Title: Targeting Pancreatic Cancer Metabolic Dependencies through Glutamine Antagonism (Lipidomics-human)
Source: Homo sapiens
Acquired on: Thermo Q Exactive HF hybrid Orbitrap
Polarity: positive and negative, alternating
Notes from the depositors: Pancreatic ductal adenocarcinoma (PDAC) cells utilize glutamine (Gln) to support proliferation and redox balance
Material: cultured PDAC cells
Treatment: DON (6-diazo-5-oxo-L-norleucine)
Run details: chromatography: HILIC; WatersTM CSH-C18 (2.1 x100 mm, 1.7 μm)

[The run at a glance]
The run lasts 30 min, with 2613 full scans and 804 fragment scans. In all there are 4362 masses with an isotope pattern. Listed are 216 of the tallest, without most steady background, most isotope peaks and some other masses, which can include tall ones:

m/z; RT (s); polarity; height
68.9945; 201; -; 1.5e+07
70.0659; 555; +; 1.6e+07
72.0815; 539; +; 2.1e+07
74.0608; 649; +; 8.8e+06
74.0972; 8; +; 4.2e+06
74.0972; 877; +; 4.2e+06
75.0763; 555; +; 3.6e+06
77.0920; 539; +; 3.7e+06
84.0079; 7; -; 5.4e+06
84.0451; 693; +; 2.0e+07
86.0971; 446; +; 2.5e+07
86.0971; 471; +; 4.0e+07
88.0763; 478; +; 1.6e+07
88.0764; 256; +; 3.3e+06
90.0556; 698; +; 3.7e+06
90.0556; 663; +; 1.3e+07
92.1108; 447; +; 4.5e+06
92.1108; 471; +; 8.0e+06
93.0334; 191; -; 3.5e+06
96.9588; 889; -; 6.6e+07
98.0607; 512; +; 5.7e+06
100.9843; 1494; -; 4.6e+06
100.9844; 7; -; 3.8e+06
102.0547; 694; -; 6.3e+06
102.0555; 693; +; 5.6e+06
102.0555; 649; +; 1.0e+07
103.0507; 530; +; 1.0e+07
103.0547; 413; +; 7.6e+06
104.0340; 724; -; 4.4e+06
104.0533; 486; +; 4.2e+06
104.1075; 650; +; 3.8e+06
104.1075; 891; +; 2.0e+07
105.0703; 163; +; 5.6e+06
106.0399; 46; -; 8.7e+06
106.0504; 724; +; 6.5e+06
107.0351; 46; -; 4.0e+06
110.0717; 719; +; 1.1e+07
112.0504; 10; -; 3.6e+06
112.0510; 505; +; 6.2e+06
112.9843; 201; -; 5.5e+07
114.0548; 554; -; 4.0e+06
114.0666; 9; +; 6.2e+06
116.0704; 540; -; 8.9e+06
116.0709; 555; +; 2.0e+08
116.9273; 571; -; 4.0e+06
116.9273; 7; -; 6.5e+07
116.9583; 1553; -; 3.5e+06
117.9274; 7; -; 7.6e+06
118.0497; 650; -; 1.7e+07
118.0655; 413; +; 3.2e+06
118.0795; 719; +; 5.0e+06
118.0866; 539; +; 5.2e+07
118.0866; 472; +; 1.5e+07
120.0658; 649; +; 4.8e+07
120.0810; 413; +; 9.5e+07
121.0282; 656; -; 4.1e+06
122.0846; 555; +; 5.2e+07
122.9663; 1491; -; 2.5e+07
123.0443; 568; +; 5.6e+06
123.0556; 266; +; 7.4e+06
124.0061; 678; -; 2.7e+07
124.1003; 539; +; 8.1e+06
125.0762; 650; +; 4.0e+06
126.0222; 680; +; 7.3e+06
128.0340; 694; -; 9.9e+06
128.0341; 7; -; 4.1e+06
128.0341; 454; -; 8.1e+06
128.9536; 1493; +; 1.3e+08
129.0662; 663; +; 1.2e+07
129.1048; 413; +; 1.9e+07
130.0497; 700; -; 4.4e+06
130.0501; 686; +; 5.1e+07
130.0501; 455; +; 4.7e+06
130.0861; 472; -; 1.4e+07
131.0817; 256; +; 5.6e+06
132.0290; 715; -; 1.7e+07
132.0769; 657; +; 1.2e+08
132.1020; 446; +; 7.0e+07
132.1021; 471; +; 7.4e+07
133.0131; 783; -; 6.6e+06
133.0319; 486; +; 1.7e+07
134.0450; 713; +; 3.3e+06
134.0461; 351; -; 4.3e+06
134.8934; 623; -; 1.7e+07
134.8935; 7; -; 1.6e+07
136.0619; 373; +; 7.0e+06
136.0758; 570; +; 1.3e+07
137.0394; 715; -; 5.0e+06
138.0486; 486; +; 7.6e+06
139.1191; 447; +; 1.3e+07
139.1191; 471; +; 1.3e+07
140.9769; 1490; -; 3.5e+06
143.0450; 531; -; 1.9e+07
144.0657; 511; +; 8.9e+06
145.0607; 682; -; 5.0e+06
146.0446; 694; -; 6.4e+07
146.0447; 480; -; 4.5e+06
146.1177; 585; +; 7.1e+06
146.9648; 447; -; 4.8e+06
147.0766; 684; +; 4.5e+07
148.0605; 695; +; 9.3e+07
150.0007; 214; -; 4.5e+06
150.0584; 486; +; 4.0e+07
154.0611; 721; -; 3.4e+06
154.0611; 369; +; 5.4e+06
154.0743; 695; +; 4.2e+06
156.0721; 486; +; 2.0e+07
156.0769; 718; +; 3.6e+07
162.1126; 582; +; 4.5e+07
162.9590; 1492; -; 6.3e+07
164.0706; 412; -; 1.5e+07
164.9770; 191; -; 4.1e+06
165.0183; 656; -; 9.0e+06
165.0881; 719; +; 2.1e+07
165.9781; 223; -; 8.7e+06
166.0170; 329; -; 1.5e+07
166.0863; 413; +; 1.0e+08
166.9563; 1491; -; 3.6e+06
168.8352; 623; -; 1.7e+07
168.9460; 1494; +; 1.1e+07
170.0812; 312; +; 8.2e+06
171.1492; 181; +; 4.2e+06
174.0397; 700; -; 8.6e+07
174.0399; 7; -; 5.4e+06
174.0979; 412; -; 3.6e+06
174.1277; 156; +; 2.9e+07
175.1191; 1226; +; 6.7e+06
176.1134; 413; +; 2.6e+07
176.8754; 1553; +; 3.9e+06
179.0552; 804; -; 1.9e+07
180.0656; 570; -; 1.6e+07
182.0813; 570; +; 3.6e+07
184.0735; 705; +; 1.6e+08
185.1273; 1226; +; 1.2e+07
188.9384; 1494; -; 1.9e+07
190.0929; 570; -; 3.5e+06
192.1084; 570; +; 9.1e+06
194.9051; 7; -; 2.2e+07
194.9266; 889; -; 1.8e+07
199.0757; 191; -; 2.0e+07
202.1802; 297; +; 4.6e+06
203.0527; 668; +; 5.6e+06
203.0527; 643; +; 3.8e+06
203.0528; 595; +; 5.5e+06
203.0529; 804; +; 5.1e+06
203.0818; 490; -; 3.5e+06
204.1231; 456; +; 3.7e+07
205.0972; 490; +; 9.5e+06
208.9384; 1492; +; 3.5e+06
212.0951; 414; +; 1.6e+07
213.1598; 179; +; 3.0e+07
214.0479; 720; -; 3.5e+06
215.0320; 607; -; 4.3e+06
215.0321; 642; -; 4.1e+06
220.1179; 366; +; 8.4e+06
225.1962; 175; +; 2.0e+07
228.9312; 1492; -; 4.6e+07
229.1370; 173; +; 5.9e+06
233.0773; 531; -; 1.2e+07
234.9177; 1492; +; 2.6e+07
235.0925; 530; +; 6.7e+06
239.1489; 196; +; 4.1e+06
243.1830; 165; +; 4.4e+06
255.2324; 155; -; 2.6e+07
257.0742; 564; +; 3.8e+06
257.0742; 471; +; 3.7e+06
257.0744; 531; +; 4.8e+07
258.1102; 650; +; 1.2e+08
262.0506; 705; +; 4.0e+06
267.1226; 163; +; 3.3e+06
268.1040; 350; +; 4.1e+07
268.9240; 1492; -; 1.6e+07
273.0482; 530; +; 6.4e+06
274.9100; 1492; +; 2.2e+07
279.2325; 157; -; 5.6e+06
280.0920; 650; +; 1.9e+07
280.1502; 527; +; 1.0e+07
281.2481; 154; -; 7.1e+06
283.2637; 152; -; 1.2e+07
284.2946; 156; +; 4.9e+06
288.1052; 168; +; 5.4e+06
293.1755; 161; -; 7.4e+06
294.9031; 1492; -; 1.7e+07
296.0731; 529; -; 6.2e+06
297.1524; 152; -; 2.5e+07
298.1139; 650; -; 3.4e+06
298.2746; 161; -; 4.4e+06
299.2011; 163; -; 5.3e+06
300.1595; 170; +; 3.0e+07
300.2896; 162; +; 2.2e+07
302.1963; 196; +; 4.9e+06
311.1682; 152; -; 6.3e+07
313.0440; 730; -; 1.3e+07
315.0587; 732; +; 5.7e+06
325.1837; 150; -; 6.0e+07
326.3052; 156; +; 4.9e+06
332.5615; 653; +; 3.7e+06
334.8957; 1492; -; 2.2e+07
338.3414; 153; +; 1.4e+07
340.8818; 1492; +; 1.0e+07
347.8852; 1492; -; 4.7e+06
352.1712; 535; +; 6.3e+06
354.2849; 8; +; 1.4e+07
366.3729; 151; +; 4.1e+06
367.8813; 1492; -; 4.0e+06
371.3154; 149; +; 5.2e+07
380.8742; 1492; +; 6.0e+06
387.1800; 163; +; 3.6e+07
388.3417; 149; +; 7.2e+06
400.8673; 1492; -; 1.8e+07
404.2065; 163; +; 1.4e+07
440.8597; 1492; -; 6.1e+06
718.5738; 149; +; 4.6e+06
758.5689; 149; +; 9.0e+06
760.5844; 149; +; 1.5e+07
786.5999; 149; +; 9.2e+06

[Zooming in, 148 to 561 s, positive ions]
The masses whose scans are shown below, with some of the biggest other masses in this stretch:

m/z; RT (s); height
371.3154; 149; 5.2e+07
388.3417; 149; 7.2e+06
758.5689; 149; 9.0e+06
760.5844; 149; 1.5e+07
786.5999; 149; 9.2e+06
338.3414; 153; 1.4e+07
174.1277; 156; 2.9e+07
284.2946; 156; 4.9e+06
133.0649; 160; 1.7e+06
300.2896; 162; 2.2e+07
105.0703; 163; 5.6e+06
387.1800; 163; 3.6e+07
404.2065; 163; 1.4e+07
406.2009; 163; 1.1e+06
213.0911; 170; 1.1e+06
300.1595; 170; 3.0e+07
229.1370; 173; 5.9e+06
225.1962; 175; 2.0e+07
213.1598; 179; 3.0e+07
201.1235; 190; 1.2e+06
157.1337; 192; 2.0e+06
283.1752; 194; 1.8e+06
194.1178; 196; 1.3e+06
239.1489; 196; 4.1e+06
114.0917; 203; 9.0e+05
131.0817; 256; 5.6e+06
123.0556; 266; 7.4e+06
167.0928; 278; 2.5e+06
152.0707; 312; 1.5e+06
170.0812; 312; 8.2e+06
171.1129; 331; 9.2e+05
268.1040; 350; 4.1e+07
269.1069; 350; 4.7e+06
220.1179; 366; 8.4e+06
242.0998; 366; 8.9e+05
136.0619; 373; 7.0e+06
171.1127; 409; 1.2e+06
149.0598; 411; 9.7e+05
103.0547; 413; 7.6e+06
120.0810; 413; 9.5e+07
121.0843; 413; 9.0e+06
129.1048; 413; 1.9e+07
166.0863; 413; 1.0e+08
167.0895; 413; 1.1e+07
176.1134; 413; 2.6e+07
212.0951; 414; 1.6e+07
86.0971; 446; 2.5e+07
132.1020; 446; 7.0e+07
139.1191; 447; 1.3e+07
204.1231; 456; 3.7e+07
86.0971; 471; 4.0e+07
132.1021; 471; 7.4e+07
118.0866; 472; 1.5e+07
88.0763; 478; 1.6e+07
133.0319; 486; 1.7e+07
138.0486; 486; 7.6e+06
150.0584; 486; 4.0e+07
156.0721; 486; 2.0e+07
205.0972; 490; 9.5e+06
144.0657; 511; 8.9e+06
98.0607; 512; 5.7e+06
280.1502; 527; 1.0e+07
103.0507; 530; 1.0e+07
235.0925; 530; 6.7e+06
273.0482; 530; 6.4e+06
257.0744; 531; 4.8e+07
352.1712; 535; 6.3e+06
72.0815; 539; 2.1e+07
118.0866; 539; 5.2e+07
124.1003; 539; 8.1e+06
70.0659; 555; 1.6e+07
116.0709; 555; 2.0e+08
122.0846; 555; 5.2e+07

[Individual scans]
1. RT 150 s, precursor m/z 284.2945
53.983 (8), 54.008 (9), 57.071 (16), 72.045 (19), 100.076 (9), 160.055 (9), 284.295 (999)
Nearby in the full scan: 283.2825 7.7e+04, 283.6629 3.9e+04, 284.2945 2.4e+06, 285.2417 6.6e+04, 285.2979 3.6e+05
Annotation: Ion C18H38NO+, likely [M+H]+ of C18H37NO; structure open.
Peak formulas, by exact mass:
  57.071 C4H9+
  72.045 C3H6NO+
  100.076 C5H10NO+
  284.295 C18H38NO+ precursor
Chance of each structure for C18H37NO [M+H]+:
  1-deoxy-3-dehydrosphinganine, CCCCCCCCCCCCCCCC(=O)C(C)N, p=0.07
  N-hexadecylacetamide, CCCCCCCCCCCCCCCCNC(C)=O, p=0.04
  none of these, p=0.89

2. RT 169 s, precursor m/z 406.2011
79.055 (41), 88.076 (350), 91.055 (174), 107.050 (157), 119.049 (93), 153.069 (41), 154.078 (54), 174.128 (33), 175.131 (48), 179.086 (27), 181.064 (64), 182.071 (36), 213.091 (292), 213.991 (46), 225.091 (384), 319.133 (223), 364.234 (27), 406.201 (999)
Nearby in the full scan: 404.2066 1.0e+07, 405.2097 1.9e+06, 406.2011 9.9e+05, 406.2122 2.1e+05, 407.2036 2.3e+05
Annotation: Ion C25H28NO4+, likely [M+H]+ of C25H27NO4; structure open.
Peak formulas, by exact mass:
  79.055 C6H7+
  88.076 C4H10NO+
  91.055 C7H7+
  107.050 C7H7O+
  119.049 C8H7O+
  154.078 C12H10+•
  174.128 C12H16N+
  179.086 C14H11+
  225.091 C15H13O2+
  406.201 C25H28NO4+ precursor
Chance of each structure for C25H27NO4 [M+H]+:
  Oc1ccccc1Cc1cccc(Cc2cccc(CN3CCOCC3)c2O)c1O (in silico), p=0.15
  none of these, p=0.85

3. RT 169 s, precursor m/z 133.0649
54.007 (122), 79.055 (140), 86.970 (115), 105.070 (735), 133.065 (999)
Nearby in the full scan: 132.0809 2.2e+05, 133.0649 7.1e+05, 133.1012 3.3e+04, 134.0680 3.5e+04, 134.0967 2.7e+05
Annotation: Ion C9H9O+, likely [M+H]+ of C9H8O; structure open.
Peak formulas, by exact mass:
  79.055 C6H7+ (loss of C3H2O)
  105.070 C8H9+ (loss of CO)
  133.065 C9H9O+ precursor
Chance of each structure for C9H8O [M+H]+:
  cinnamaldehyde, O=CC=Cc1ccccc1, p=0.32
  5,6-dihydroinden-1-one, O=C1C=CC2=CCCC=C12, p=0.13
  none of these, p=0.55

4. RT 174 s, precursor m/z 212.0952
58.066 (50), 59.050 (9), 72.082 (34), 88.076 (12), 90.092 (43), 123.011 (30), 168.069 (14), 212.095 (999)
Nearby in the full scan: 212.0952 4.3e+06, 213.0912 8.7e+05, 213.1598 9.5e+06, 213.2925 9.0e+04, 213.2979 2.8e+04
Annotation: Ion formula C7H18NO4S+; adduct and structure open. Class: Organic sulfonic acids and derivatives.
Peak formulas, by exact mass:
  58.066 C3H8N+
  59.050 C3H7O+
  72.082 C4H10N+
  88.076 C4H10NO+
  90.092 C4H12NO+
  123.011 C3H7O3S+ (loss of C4H11NO)
  168.069 C5H14NO3S+ (loss of C2H4O)
  212.095 C7H18NO4S+ precursor

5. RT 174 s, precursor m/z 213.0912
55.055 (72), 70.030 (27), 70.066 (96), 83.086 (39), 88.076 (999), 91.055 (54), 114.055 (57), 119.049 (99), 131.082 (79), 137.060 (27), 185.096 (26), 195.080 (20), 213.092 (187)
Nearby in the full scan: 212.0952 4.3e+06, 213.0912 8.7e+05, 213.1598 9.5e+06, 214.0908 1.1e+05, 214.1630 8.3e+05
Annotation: Not annotated. The spectrum may be mixed.

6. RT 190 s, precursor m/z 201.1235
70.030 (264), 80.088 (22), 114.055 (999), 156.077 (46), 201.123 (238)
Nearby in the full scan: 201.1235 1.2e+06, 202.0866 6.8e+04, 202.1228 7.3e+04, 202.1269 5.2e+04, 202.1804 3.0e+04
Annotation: [M+H]+ of C9H16N2O3, probably dimorpholin-4-ylmethanone, O=C(N1CCOCC1)N1CCOCC1. Class: Oxazinanes.
Peak formulas, by exact mass:
  70.030 C3H4NO+
  114.055 C5H8NO2+ from *C(=O)N1CCOCC1
  201.123 C9H17N2O3+ precursor
Chance of each structure for C9H16N2O3 [M+H]+:
  dimorpholin-4-ylmethanone, O=C(N1CCOCC1)N1CCOCC1, p=0.72
  none of these, p=0.28

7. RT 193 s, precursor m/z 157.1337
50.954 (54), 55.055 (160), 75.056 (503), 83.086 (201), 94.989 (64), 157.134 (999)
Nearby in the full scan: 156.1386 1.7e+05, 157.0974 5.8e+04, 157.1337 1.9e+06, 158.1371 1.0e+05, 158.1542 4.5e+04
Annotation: Ion C8H17N2O+, likely [M+H]+ of C8H16N2O; structure open.
Peak formulas, by exact mass:
  55.055 C4H7+
  75.056 C2H7N2O+ (loss of C6H10)
  83.086 C6H11+ (loss of C2H6N2O)
  157.134 C8H17N2O+ precursor
Chance of each structure for C8H16N2O [M+H]+:
  1-cyclohexyl-3-methylurea, CNC(=O)NC1CCCCC1, p=0.17
  2-amino-N-cyclohexylacetamide, NCC(=O)NC1CCCCC1, p=0.04
  none of these, p=0.79

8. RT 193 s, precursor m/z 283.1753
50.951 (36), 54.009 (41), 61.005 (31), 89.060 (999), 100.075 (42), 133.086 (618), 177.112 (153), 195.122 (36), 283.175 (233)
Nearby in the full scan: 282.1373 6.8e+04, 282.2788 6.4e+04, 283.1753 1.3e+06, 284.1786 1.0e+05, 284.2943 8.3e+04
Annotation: [M+H]+ of C12H26O7, probably Hexaethylene glycol, OCCOCCOCCOCCOCCOCCO. Class: Organooxygen compounds.
Peak formulas, by exact mass:
  89.060 C4H9O2+ from *CCOCCO
  133.086 C6H13O3+ from *CCOCCOCCO
  177.112 C8H17O4+ from *CCOCCOCCOCCO
  283.175 C12H27O7+ precursor
Chance of each structure for C12H26O7 [M+H]+:
  Hexaethylene glycol, OCCOCCOCCOCCOCCOCCO, p=0.82
  none of these, p=0.18

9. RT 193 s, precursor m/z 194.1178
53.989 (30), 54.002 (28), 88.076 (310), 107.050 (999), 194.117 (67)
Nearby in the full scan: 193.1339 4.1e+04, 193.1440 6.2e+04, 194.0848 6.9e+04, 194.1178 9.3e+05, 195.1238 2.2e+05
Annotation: Ion C11H16NO2+, likely [M+H]+ of C11H15NO2; structure open.
Peak formulas, by exact mass:
  88.076 C4H10NO+
  107.050 C7H7O+ (loss of C4H9NO)
  194.117 C11H16NO2+ precursor
Chance of each structure for C11H15NO2 [M+H]+:
  2-(morpholin-4-ylmethyl)phenol, Oc1ccccc1CN1CCOCC1, p=0.36
  4-(morpholin-4-ylmethyl)phenol, Oc1ccc(CN2CCOCC2)cc1, p=0.18
  none of these, p=0.46

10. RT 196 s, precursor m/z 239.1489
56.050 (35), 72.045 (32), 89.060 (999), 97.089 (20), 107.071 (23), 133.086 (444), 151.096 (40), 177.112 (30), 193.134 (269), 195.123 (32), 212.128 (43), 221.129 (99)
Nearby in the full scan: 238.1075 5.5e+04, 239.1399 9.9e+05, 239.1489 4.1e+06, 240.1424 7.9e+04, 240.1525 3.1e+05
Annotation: Tentatively pentaethylene glycol, OCCOCCOCCOCCOCCO (C10H22O6, [M+H]+).
Peak formulas, by exact mass:
  89.060 C4H9O2+
  133.086 C6H13O3+
  151.096 C6H15O4+ (loss of C4H8O2)
Chance of each structure for C10H22O6 [M+H]+:
  pentaethylene glycol, OCCOCCOCCOCCOCCO, p=0.60
  none of these, p=0.40

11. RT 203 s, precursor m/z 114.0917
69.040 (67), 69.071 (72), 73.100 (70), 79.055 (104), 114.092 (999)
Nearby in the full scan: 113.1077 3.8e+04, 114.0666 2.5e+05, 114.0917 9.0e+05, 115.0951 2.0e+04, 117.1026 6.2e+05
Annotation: Ion formula C6H12NO+; adduct and structure open. This scan alone may not settle the call.
Peak formulas, by exact mass:
  69.071 C5H9+ (loss of CH3NO)
  79.055 C6H7+ (loss of H2O + NH3)
  114.092 C6H12NO+ precursor

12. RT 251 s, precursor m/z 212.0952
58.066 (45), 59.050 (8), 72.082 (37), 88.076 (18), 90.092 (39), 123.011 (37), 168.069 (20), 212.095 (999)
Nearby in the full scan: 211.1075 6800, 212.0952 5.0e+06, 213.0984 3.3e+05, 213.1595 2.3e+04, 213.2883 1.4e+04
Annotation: Ion formula C7H18NO4S+; adduct and structure open. Class: Organic sulfonic acids and derivatives.
Peak formulas, by exact mass:
  58.066 C3H8N+
  59.050 C3H7O+
  72.082 C4H10N+
  88.076 C4H10NO+
  90.092 C4H12NO+
  123.011 C3H7O3S+ (loss of C4H11NO)
  168.069 C5H14NO3S+ (loss of C2H4O)
  212.095 C7H18NO4S+ precursor

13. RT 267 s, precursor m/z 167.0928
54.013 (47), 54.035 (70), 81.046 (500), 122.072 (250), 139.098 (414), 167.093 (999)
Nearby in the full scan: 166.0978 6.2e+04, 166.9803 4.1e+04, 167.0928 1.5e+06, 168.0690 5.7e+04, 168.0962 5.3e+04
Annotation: Tentatively 4-amino-5-formamidomethyl-2-methylpyrimidine, Cc1ncc(CNC=O)c(N)n1 (C7H10N4O, [M+H]+).
Peak formulas, by exact mass:
  54.035 C3H4N+
  81.046 C4H5N2+ (loss of C3H6N2O)
  122.072 C6H8N3+ (loss of CH3NO)
  139.098 C6H11N4+ (loss of CO)
  167.093 C7H11N4O+ precursor
Chance of each structure for C7H10N4O [M+H]+:
  4-amino-5-formamidomethyl-2-methylpyrimidine, Cc1ncc(CNC=O)c(N)n1, p=0.66
  none of these, p=0.34

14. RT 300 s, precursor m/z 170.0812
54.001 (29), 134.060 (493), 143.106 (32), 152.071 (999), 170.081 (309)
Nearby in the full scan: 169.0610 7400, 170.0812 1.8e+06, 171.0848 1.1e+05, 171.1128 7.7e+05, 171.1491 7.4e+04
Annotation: Ion C8H12NO3+, likely [M+H]+ of C8H11NO3; structure open.
Peak formulas, by exact mass:
  134.060 C8H8NO+ (loss of 2 H2O)
  152.071 C8H10NO2+ (loss of H2O)
  170.081 C8H12NO3+ precursor
Chance of each structure for C8H11NO3 [M+H]+:
  pyridoxine, Cc1ncc(CO)c(CO)c1O, p=0.16
  none of these, p=0.84

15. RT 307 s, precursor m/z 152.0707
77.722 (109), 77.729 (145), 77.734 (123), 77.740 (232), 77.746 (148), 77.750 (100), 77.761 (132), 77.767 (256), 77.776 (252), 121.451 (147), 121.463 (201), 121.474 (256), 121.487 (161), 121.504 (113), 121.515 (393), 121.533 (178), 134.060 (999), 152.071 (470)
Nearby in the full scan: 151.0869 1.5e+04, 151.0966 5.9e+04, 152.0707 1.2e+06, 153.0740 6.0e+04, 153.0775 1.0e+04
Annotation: Appears at about the same time as scan 14, which has this ion among its fragments, so it may be a piece formed before the scan. From this scan alone: Ion formula C8H10NO2+; adduct and structure open. This scan alone may not settle the call. Much of the strong signal is not assigned to this ion.

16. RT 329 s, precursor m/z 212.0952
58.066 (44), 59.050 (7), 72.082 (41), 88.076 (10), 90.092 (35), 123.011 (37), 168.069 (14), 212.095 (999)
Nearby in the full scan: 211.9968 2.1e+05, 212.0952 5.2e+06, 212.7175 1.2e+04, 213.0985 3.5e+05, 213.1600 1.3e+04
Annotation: Ion formula C7H18NO4S+; adduct and structure open.
Peak formulas, by exact mass:
  58.066 C3H8N+
  59.050 C3H7O+
  72.082 C4H10N+
  88.076 C4H10NO+
  90.092 C4H12NO+
  123.011 C3H7O3S+ (loss of C4H11NO)
  168.069 C5H14NO3S+ (loss of C2H4O)
  212.095 C7H18NO4S+ precursor

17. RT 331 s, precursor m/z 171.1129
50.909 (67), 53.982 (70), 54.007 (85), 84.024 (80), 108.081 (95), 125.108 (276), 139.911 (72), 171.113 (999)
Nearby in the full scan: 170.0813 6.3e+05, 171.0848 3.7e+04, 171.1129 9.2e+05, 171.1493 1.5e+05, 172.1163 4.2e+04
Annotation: Ion formula C8H15N2O2+; adduct and structure open.

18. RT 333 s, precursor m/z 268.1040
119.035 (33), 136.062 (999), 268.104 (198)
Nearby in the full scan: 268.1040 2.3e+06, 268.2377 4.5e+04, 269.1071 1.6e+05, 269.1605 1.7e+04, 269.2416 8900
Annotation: Tentatively Adenosine, Nc1ncnc2c1ncn2C1OC(CO)C(O)C1O (C10H13N5O4, [M+H]+).
Peak formulas, by exact mass:
  136.062 C5H6N5+
  268.104 C10H14N5O4+ precursor
Chance of each structure for C10H13N5O4 [M+H]+:
  Adenosine, Nc1ncnc2c1ncn2C1OC(CO)C(O)C1O, p=0.54
  none of these, p=0.46

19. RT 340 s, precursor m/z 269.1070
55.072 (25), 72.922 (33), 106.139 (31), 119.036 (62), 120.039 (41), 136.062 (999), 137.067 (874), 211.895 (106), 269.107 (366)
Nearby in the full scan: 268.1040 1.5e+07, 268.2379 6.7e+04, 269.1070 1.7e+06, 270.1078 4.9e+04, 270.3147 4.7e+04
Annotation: Ion formula C10H14N5O4+; adduct and structure open. Class: Purine nucleosides. The selected precursor is its M+1 isotope peak.

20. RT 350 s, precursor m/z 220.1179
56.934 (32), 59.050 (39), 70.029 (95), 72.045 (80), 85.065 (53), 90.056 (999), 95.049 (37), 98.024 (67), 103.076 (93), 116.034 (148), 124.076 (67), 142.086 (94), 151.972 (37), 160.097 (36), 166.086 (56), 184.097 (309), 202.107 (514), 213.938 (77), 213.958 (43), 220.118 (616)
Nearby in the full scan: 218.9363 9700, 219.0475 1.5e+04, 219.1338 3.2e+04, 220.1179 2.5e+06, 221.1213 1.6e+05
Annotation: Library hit: pantothenic acid; C9H17NO5; [M+H]+; CC(C)(CO)C(O)C(=O)NCCC(=O)O.
Peak formulas, by exact mass:
  72.045 C3H6NO+
  85.065 C5H9O+
  90.056 C3H8NO2+
  95.049 C6H7O+
  98.024 C4H4NO2+
  103.076 C5H11O2+ from *C(O)C(C)(C)CO
  116.034 C4H6NO3+ from *C(=O)NCCC(=O)O
  124.076 C7H10NO+
  142.086 C7H12NO2+ (loss of C2H6O3)
  160.097 C7H14NO3+ from *CNC(=O)C(O)C(C)(C)CO
  184.097 C9H14NO3+ (loss of 2 H2O)
  202.107 C9H16NO4+ (loss of H2O)
  220.118 C9H18NO5+ precursor

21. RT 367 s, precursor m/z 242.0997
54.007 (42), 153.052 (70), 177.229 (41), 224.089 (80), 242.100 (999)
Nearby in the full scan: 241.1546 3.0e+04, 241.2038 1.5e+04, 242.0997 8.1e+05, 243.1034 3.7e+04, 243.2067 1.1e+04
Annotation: This mass peaks at the same time as that of scan 20, and the two masses fit one molecule, C9H17NO5, as [M+H]+ there and [M+Na]+ here. Tentatively pantothenic acid, CC(C)(CO)C(O)C(=O)NCCC(=O)O (C9H17NO5, [M+Na]+).

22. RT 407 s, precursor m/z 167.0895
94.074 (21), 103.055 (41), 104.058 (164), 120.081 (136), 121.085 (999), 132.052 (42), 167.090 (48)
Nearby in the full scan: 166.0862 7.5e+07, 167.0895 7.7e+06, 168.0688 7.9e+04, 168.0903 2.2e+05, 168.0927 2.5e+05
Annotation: Ion formula C9H12NO2+; adduct and structure open. The selected precursor is its M+1 isotope peak.

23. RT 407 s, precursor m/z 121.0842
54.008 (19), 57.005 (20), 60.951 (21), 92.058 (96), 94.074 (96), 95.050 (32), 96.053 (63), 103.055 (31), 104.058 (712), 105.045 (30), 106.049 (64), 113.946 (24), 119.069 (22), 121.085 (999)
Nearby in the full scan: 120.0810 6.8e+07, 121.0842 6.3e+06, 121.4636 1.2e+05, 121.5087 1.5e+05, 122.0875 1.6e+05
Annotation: Ion formula C8H10N+; adduct and structure open. The selected precursor is its M+1 isotope peak.

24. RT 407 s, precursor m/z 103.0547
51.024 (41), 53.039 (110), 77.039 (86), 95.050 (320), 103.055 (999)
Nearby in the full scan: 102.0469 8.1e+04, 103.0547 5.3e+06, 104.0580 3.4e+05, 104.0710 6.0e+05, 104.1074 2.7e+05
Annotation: Ion formula C8H7+; adduct and structure open.

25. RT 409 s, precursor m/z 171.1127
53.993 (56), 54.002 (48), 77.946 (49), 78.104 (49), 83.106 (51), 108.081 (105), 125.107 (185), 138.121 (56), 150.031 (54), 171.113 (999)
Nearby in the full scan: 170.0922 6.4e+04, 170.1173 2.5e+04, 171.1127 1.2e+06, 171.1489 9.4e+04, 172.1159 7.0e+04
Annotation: Ion formula C8H15N2O2+; adduct and structure open. This scan alone may not settle the call.

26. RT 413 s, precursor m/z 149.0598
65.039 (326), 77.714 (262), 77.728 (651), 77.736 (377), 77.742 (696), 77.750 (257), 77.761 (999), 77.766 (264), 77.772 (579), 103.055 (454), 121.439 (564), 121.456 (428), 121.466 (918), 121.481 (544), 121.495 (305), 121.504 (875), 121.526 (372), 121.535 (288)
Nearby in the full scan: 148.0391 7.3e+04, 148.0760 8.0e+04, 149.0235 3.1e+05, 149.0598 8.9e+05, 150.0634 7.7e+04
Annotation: Ion formula C9H9O2+; adduct and structure open. This scan alone may not settle the call. Much of the strong signal is not assigned to this ion.

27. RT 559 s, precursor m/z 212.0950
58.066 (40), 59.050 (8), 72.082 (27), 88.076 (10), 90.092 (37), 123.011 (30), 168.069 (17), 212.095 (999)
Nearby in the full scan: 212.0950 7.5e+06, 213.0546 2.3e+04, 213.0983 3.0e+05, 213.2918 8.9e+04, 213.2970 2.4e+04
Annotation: Ion formula C7H18NO4S+; adduct and structure open. Class: Organic sulfonic acids and derivatives.
Peak formulas, by exact mass:
  58.066 C3H8N+
  59.050 C3H7O+
  72.082 C4H10N+
  88.076 C4H10NO+
  90.092 C4H12NO+
  123.011 C3H7O3S+ (loss of C4H11NO)
  168.069 C5H14NO3S+ (loss of C2H4O)
  212.095 C7H18NO4S+ precursor

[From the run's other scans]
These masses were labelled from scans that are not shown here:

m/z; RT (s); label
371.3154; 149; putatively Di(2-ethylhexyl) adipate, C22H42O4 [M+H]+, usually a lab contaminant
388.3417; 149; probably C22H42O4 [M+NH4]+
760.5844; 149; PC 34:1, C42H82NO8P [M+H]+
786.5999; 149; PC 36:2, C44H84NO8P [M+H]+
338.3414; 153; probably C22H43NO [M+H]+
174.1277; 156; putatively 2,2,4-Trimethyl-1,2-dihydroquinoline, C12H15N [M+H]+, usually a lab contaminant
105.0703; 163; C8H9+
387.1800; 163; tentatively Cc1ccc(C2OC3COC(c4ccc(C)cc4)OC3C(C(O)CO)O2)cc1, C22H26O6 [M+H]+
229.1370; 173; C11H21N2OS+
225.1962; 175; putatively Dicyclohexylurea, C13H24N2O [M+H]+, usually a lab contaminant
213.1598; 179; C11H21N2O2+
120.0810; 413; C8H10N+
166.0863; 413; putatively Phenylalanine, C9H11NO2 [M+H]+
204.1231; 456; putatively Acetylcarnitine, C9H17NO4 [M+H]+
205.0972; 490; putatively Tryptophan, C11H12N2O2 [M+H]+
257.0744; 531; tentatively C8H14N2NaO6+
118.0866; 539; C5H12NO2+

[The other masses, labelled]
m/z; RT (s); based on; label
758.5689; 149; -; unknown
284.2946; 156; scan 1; probably C18H37NO [M+H]+
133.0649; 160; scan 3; probably C9H8O [M+H]+
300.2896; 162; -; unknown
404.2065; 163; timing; probably [M+NH4]+ of the molecule that gives 387.1800 (C22H26O6)
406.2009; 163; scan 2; probably C25H27NO4 [M+H]+
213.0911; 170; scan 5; unknown
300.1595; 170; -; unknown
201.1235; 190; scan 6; likely dimorpholin-4-ylmethanone, C9H16N2O3 [M+H]+, usually a lab contaminant
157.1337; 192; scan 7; probably C8H16N2O [M+H]+
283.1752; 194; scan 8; likely Hexaethylene glycol, C12H26O7 [M+H]+, usually a lab contaminant
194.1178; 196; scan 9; probably C11H15NO2 [M+H]+
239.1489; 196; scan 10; tentatively pentaethylene glycol, C10H22O6 [M+H]+, usually a lab contaminant
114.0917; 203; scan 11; probably C6H12NO+
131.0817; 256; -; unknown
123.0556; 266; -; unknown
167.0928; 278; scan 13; tentatively 4-amino-5-formamidomethyl-2-methylpyrimidine, C7H10N4O [M+H]+
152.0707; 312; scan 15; probably C8H10NO2+ (the spectrum may be mixed)
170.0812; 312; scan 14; probably C8H11NO3 [M+H]+
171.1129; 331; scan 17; probably C8H15N2O2+
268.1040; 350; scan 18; tentatively Adenosine, C10H13N5O4 [M+H]+
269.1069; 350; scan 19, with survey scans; probably an isotope peak of 268.1040
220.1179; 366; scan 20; putatively pantothenic acid, C9H17NO5 [M+H]+
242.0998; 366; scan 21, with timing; probably [M+Na]+ of the molecule that gives 220.1179 (putatively pantothenic acid)
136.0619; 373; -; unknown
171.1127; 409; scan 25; probably C8H15N2O2+
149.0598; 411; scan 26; probably C9H9O2+ (the spectrum may be mixed)
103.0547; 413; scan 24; probably C8H7+
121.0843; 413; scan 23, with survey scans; probably an isotope peak of 120.0810
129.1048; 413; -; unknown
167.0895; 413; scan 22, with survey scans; probably an isotope peak of 166.0863
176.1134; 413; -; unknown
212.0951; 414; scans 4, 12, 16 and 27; C7H18NO4S+
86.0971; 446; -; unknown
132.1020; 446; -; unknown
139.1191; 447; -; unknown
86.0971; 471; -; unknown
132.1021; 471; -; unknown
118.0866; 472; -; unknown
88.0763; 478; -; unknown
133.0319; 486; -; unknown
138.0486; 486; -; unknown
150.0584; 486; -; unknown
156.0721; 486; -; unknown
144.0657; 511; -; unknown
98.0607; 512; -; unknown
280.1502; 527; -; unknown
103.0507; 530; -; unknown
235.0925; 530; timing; probably [M+H]+ of the molecule that gives 257.0744 (tentatively C8H14N2O6)
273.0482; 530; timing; probably [M+K]+ of the molecule that gives 257.0744 (tentatively C8H14N2O6)
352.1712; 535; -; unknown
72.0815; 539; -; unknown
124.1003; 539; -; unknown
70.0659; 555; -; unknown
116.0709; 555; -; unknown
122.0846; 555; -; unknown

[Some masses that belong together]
- At 163 s, 2 masses probably come from one molecule, tentatively Cc1ccc(C2OC3COC(c4ccc(C)cc4)OC3C(C(O)CO)O2)cc1 (C22H26O6): 387.1800 [M+H]+ and 404.2065 [M+NH4]+.
- At 366 s, 2 masses probably come from one molecule, putatively pantothenic acid (C9H17NO5): 220.1179 [M+H]+ and 242.0998 [M+Na]+.
- At 531 s, 3 masses probably come from one molecule, C8H14N2O6: 257.0744 [M+Na]+, 235.0925 [M+H]+ and 273.0482 [M+K]+.